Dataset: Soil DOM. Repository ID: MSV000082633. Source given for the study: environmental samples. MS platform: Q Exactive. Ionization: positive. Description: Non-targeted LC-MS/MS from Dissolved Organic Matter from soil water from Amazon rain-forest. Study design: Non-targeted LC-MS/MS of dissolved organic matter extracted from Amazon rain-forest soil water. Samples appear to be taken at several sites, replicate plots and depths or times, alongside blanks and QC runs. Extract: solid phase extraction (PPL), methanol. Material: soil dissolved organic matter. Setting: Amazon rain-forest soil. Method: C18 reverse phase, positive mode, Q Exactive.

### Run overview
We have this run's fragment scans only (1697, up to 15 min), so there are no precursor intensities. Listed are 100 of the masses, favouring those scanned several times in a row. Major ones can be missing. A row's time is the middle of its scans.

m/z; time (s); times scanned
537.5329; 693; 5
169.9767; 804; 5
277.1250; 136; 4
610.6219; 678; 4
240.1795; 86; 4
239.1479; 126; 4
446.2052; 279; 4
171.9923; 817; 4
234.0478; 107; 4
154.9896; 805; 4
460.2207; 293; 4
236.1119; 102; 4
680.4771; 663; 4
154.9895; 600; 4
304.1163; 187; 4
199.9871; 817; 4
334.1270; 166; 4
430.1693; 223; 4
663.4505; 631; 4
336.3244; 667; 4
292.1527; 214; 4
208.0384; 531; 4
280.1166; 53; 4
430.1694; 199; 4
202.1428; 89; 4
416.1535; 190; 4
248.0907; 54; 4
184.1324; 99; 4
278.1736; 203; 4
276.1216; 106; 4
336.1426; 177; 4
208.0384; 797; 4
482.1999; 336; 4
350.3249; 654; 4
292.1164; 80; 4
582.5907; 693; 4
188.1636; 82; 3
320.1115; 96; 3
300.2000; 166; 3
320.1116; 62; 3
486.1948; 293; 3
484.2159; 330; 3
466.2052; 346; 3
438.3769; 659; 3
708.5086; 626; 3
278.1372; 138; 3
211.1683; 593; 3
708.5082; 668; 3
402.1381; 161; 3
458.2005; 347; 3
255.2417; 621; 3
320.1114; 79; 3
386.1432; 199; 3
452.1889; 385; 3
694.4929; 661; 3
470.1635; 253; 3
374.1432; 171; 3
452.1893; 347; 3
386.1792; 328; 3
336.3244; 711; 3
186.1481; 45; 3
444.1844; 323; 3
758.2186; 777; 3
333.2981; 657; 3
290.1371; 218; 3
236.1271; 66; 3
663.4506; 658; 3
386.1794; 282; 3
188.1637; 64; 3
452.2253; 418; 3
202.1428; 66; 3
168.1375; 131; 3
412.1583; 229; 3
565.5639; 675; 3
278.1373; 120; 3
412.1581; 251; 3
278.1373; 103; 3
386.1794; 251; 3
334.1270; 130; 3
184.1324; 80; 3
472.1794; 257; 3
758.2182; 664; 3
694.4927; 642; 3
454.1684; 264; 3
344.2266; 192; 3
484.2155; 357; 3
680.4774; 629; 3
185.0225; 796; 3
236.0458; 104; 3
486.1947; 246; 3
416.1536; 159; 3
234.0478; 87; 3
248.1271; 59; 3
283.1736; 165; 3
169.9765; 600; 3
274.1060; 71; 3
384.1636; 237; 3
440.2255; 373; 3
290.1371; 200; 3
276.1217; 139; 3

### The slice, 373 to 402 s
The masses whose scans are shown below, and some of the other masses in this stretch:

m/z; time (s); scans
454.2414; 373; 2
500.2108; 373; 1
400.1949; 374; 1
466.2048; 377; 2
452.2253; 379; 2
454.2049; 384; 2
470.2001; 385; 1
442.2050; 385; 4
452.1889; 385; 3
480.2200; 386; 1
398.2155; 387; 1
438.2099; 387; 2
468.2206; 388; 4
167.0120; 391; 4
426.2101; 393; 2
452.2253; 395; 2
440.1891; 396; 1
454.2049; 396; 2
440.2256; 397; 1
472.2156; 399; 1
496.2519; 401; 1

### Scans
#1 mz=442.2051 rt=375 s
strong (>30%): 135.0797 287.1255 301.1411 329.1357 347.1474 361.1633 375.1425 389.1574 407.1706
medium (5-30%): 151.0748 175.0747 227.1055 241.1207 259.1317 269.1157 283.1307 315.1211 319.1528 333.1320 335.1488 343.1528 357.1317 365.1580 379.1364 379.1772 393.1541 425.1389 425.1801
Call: C21H32NO9+; most likely C21H28O9 as [M+NH4]+. No structure assigned. (p = 0.94).
Assigned peaks: 135.0797 C9H11O+; 151.0748 C9H11O2+; 175.0747 C11H11O2+; 227.1055 C15H15O2+; 241.1207 C16H17O2+; 259.1317 C16H19O3+ (loss of C5H13NO6); 283.1307 C18H19O3+; 315.1211 C18H19O5+; 319.1528 C18H23O5+ (loss of C3H9NO4); 333.1320 C18H21O6+; 343.1528 C20H23O5+; 347.1474 C19H23O6+; 357.1317 C20H21O6+; 361.1633 C20H25O6+; 365.1580 C19H25O7+ (loss of C2H7NO2); 375.1425 C20H23O7+; 379.1364 C19H23O8+; 389.1574 C21H25O7+ (loss of 2 H2O + NH3); 425.1801 C21H29O9+ (loss of NH3)

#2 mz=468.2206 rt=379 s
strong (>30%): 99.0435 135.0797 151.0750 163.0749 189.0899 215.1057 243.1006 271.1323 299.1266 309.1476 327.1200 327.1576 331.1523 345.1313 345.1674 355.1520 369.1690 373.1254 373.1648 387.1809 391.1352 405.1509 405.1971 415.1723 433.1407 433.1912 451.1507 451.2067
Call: Composition C23H34NO9+; not identified further. (p = 1.00).
Assigned peaks: 99.0435 C5H7O2+; 135.0797 C9H11O+; 151.0750 C9H11O2+; 163.0749 C10H11O2+; 189.0899 C12H13O2+; 215.1057 C14H15O2+; 243.1006 C15H15O3+; 271.1323 C17H19O3+ (loss of C6H15NO6); 309.1476 C20H21O3+; 327.1576 C20H23O4+; 331.1523 C19H23O5+ (loss of C4H11NO4); 345.1674 C20H25O5+ (loss of C3H9NO4); 355.1520 C21H23O5+; 369.1690 C22H25O5+; 405.1971 C18H31NO9+•; 415.1723 C23H27O7+ (loss of 2 H2O + NH3)

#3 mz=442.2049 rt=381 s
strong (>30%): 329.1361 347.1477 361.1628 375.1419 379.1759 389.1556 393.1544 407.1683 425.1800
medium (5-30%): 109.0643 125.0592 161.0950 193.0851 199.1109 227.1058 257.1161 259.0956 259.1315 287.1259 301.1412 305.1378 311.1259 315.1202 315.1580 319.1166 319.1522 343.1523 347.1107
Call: C21H32NO9+; most likely C21H28O9 as [M+NH4]+. No structure assigned. (p = 0.99).
Assigned peaks: 109.0643 C7H9O+; 125.0592 C7H9O2+; 161.0950 C11H13O+; 193.0851 C11H13O3+; 199.1109 C14H15O+; 227.1058 C15H15O2+; 259.1315 C16H19O3+ (loss of C5H13NO6); 301.1412 C18H21O4+; 305.1378 C17H21O5+ (loss of C4H11NO4); 311.1259 C19H19O4+; 315.1580 C19H23O4+; 319.1522 C18H23O5+ (loss of C3H9NO4); 329.1361 C19H21O5+; 343.1523 C20H23O5+; 347.1107 C18H19O7+; 347.1477 C19H23O6+; 361.1628 C20H25O6+; 375.1419 C20H23O7+; 407.1683 C21H27O8+ (loss of H2O + NH3); 425.1800 C21H29O9+ (loss of NH3)

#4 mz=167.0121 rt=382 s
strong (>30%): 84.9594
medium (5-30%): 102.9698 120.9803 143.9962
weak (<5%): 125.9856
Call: Reads as inorganic or metal-containing ion. (p = 0.80)

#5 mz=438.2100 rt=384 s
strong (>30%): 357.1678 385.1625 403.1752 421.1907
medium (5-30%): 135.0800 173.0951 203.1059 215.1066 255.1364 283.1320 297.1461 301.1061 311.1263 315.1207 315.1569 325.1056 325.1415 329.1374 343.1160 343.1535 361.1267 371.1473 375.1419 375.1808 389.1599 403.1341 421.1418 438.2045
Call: C22H32NO8+; most likely C22H28O8 as [M+NH4]+. No structure assigned. (p = 0.94).
Assigned peaks: 135.0800 C9H11O+; 173.0951 C12H13O+; 203.1059 C13H15O2+; 215.1066 C14H15O2+; 255.1364 C17H19O2+ (loss of C5H13NO6); 311.1263 C19H19O4+; 315.1569 C19H23O4+ (loss of C3H9NO4); 325.1056 C19H17O5+; 325.1415 C20H21O4+; 329.1374 C19H21O5+; 343.1160 C19H19O6+; 343.1535 C20H23O5+; 357.1678 C21H25O5+; 361.1267 C19H21O7+; 371.1473 C21H23O6+; 375.1419 C20H23O7+; 385.1625 C22H25O6+ (loss of 2 H2O + NH3)

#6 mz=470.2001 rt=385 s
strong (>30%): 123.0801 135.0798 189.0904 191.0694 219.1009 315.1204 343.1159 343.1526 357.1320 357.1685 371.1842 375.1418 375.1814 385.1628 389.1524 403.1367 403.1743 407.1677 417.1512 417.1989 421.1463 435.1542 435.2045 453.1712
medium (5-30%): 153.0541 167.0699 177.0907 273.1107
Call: Best ion formula, uncertain: C22H32NO10+. (p = 0.81).
Assigned peaks: 123.0801 C8H11O+; 135.0798 C9H11O+; 153.0541 C8H9O3+; 167.0699 C9H11O3+; 177.0907 C11H13O2+; 189.0904 C12H13O2+; 191.0694 C11H11O3+; 219.1009 C13H15O3+; 273.1107 C16H17O4+ (loss of C6H15NO6); 343.1159 C19H19O6+; 343.1526 C20H23O5+; 357.1320 C20H21O6+; 357.1685 C21H25O5+; 375.1418 C20H23O7+; 403.1367 C21H23O8+; 407.1677 C21H27O8+ (loss of CH5NO2); 417.1989 C19H31NO9+•; 421.1463 C21H25O9+

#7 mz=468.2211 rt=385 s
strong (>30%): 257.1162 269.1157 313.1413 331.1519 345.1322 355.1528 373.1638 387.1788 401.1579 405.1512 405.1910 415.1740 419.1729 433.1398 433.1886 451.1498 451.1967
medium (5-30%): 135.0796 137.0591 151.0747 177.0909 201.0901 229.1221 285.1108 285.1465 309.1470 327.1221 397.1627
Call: Best ion formula, uncertain: C23H34NO9+. (p = 0.70).
Assigned peaks: 135.0796 C9H11O+; 137.0591 C8H9O2+; 151.0747 C9H11O2+; 177.0909 C11H13O2+; 201.0901 C13H13O2+; 229.1221 C15H17O2+; 257.1162 C16H17O3+; 285.1465 C18H21O3+ (loss of C5H13NO6); 309.1470 C20H21O3+; 331.1519 C19H23O5+ (loss of C4H11NO4); 355.1528 C21H23O5+; 373.1638 C21H25O6+; 387.1788 C22H27O6+; 397.1627 C23H25O6+; 401.1579 C22H25O7+; 415.1740 C23H27O7+ (loss of 2 H2O + NH3)

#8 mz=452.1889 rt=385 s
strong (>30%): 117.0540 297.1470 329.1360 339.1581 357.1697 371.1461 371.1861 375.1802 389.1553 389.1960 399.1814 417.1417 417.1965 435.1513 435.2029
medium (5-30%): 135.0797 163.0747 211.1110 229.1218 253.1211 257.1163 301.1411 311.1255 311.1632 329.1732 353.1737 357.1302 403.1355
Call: C22H30NO9+; most likely C22H26O9 as [M+NH4]+. No structure assigned. A better scan would help confirm this. (p = 0.84).
Assigned peaks: 117.0540 C5H9O3+; 135.0797 C9H11O+; 163.0747 C10H11O2+; 211.1110 C15H15O+; 229.1218 C15H17O2+; 253.1211 C17H17O2+ (loss of C5H13NO7); 257.1163 C16H17O3+ (loss of C6H13NO6); 297.1470 C19H21O3+ (loss of C3H9NO6); 311.1632 C20H23O3+ (loss of C2H7NO6); 329.1360 C19H21O5+ (loss of C3H9NO4); 329.1732 C20H25O4+ (loss of C2H5NO5); 339.1581 C21H23O4+

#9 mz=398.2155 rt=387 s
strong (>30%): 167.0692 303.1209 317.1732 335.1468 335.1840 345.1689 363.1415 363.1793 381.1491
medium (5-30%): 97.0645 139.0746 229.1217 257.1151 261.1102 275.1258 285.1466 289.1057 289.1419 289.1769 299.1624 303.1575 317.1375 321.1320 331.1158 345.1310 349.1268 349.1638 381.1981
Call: C20H32NO7+; most likely C20H28O7 as [M+NH4]+. No structure assigned. A better scan would help confirm this. (p = 0.92).
Assigned peaks: 97.0645 C6H9O+; 139.0746 C8H11O2+; 167.0692 C9H11O3+; 285.1466 C18H21O3+; 289.1419 C17H21O4+; 299.1624 C19H23O3+; 303.1209 C17H19O5+; 303.1575 C18H23O4+; 317.1375 C18H21O5+; 317.1732 C19H25O4+; 321.1320 C17H21O6+; 335.1468 C18H23O6+; 335.1840 C19H27O5+ (loss of CH5NO2); 345.1689 C20H25O5+ (loss of 2 H2O + NH3); 349.1638 C19H25O6+; 363.1793 C20H27O6+ (loss of H2O + NH3)

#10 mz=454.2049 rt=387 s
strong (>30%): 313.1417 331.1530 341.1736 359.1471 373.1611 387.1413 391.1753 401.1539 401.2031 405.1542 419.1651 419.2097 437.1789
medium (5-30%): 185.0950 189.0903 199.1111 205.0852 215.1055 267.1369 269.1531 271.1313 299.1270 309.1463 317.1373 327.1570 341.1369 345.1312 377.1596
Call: Composition C22H32NO9+; not identified further. (p = 1.00).
Assigned peaks: 185.0950 C13H13O+; 189.0903 C12H13O2+; 199.1111 C14H15O+; 205.0852 C12H13O3+; 215.1055 C14H15O2+; 269.1531 C18H21O2+ (loss of C4H11NO7); 271.1313 C17H19O3+ (loss of C5H13NO6); 309.1463 C20H21O3+; 313.1417 C19H21O4+; 317.1373 C18H21O5+ (loss of C4H11NO4); 327.1570 C20H23O4+; 331.1530 C19H23O5+ (loss of C3H9NO4); 341.1369 C20H21O5+; 341.1736 C21H25O4+; 345.1312 C19H21O6+; 359.1471 C20H23O6+; 387.1413 C21H23O7+; 401.2031 C19H31NO8+•; 437.1789 C22H29O9+ (loss of NH3)

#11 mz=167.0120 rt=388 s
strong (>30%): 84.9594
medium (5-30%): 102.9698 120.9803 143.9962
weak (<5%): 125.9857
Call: Reads as inorganic or metal-containing ion. (p = 0.80)

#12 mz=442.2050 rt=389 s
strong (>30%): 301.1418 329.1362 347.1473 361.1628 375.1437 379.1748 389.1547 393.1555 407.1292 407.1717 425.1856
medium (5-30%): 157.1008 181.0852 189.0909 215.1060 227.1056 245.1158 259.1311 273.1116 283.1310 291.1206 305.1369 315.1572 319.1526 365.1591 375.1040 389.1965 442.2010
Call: C21H32NO9+; most likely C21H28O9 as [M+NH4]+. No structure assigned. (p = 0.92).
Assigned peaks: 157.1008 C12H13+; 181.0852 C10H13O3+; 189.0909 C12H13O2+; 215.1060 C14H15O2+; 227.1056 C15H15O2+; 245.1158 C15H17O3+ (loss of C6H15NO6); 259.1311 C16H19O3+ (loss of C5H13NO6); 283.1310 C18H19O3+; 291.1206 C16H19O5+ (loss of C5H13NO4); 301.1418 C18H21O4+; 305.1369 C17H21O5+ (loss of C4H11NO4); 315.1572 C19H23O4+; 319.1526 C18H23O5+ (loss of C3H9NO4); 329.1362 C19H21O5+; 347.1473 C19H23O6+; 361.1628 C20H25O6+; 365.1591 C19H25O7+ (loss of C2H7NO2); 442.2010 precursor

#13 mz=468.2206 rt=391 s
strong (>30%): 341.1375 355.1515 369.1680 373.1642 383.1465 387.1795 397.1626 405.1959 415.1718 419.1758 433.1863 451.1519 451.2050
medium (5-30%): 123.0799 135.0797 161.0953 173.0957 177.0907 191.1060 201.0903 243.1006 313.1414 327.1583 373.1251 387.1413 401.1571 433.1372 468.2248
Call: C23H34NO9+; most likely C23H30O9 as [M+NH4]+. No structure assigned. (p = 0.95).
Assigned peaks: 123.0799 C8H11O+; 135.0797 C9H11O+; 161.0953 C11H13O+; 173.0957 C12H13O+; 177.0907 C11H13O2+; 191.1060 C12H15O2+; 201.0903 C13H13O2+; 243.1006 C15H15O3+; 327.1583 C20H23O4+; 341.1375 C20H21O5+; 355.1515 C21H23O5+; 369.1680 C22H25O5+; 383.1465 C22H23O6+; 387.1413 C21H23O7+; 387.1795 C22H27O6+; 397.1626 C23H25O6+; 401.1571 C22H25O7+; 468.2248 precursor

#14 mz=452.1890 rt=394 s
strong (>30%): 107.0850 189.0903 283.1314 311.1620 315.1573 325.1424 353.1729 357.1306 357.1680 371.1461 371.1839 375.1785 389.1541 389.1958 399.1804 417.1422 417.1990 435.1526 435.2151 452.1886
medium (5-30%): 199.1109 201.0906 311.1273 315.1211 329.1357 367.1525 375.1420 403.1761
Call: Best ion formula, uncertain: C22H30NO9+.

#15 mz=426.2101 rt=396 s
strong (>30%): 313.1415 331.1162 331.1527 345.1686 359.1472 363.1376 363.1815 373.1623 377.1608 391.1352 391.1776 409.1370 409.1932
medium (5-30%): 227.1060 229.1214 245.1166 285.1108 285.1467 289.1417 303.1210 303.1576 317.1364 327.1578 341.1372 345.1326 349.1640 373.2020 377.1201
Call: C21H32NO8+; most likely C21H28O8 as [M+NH4]+. No structure assigned. (p = 0.91).
Assigned peaks: 227.1060 C15H15O2+; 229.1214 C15H17O2+ (loss of C6H15NO6); 245.1166 C15H17O3+ (loss of C6H15NO5); 285.1467 C18H21O3+; 289.1417 C17H21O4+ (loss of C4H11NO4); 303.1576 C18H23O4+ (loss of C3H9NO4); 313.1415 C19H21O4+; 317.1364 C18H21O5+; 327.1578 C20H23O4+; 331.1162 C18H19O6+; 331.1527 C19H23O5+; 341.1372 C20H21O5+; 345.1326 C19H21O6+; 345.1686 C20H25O5+; 349.1640 C19H25O6+ (loss of C2H7NO2); 359.1472 C20H23O6+; 373.1623 C21H25O6+ (loss of 2 H2O + NH3)

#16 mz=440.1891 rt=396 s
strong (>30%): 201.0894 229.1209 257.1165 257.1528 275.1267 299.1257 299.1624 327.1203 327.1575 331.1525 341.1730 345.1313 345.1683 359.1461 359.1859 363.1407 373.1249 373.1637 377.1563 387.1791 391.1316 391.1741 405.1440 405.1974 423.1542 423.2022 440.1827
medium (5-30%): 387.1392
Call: C21H30NO9+; most likely C21H26O9 as [M+NH4]+. No structure assigned. (p = 0.93).
Assigned peaks: 201.0894 C13H13O2+; 229.1209 C15H17O2+; 257.1165 C16H17O3+ (loss of C5H13NO6); 257.1528 C17H21O2+ (loss of C4H9NO7); 275.1267 C16H19O4+ (loss of C5H11NO5); 299.1257 C18H19O4+; 299.1624 C19H23O3+ (loss of C2H7NO6); 327.1203 C19H19O5+; 327.1575 C20H23O4+; 331.1525 C19H23O5+ (loss of C2H7NO4); 345.1313 C19H21O6+; 345.1683 C20H25O5+ (loss of CH5NO4)

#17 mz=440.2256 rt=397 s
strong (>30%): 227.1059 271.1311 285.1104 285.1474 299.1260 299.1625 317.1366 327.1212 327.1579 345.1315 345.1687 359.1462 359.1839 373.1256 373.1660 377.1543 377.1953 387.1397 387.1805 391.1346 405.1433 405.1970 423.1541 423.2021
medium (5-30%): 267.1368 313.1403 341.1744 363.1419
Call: C22H34NO8+; most likely C22H30O8 as [M+NH4]+. No structure assigned.

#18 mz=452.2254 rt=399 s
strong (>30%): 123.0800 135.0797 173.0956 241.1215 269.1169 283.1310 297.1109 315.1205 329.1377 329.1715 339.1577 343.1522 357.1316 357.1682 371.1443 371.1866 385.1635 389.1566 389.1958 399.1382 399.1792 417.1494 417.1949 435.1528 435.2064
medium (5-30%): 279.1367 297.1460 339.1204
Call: C23H34NO8+; most likely C23H30O8 as [M+NH4]+. No structure assigned.

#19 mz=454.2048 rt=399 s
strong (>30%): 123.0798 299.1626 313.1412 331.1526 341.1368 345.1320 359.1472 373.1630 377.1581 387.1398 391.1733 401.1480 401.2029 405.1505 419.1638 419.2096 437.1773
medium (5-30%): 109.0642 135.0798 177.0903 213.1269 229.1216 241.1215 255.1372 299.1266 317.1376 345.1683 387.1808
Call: Best ion formula, uncertain: C22H32NO9+. (p = 0.80).
Assigned peaks: 109.0642 C7H9O+; 123.0798 C8H11O+; 135.0798 C9H11O+; 177.0903 C11H13O2+; 213.1269 C15H17O+; 229.1216 C15H17O2+; 241.1215 C16H17O2+; 255.1372 C17H19O2+ (loss of C5H13NO7); 299.1626 C19H23O3+ (loss of C3H9NO6); 313.1412 C19H21O4+; 317.1376 C18H21O5+ (loss of C4H11NO4); 331.1526 C19H23O5+ (loss of C3H9NO4); 341.1368 C20H21O5+; 345.1320 C19H21O6+; 345.1683 C20H25O5+ (loss of C2H7NO4); 359.1472 C20H23O6+; 373.1630 C21H25O6+; 377.1581 C20H25O7+ (loss of C2H7NO2); 391.1733 C21H27O7+ (loss of CH5NO2); 401.2029 C19H31NO8+•

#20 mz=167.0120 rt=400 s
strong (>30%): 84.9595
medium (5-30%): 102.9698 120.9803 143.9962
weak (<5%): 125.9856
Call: Reads as inorganic or metal-containing ion. (p = 0.80)

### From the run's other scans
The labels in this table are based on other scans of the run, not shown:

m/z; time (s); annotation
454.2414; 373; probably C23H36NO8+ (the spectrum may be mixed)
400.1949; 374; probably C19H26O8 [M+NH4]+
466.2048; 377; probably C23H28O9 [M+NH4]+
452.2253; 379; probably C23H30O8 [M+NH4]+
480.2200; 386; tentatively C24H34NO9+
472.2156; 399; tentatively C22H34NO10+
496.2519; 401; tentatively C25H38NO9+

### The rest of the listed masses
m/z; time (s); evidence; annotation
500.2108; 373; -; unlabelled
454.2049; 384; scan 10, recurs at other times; C22H32NO9+ (perhaps background, or a peak's tail)
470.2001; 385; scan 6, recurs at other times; tentatively C22H32NO10+ (perhaps background, or a peak's tail)
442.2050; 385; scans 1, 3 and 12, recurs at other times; probably C21H28O9 [M+NH4]+ (perhaps background, or a peak's tail)
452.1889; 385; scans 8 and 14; probably C22H26O9 [M+NH4]+
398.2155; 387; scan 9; probably C20H28O7 [M+NH4]+
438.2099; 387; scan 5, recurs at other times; probably C22H28O8 [M+NH4]+ (perhaps background, or a peak's tail)
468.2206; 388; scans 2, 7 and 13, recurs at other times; probably C23H30O9 [M+NH4]+ (perhaps background, or a peak's tail)
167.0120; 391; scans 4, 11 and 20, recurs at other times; probably an inorganic or metal-containing ion (perhaps background, or a peak's tail)
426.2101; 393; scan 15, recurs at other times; probably C21H28O8 [M+NH4]+ (perhaps background, or a peak's tail)
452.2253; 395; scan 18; probably C23H30O8 [M+NH4]+
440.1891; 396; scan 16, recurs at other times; probably C21H26O9 [M+NH4]+ (perhaps background, or a peak's tail)
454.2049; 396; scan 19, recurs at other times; tentatively C22H32NO9+ (perhaps background, or a peak's tail)
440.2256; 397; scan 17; probably C22H30O8 [M+NH4]+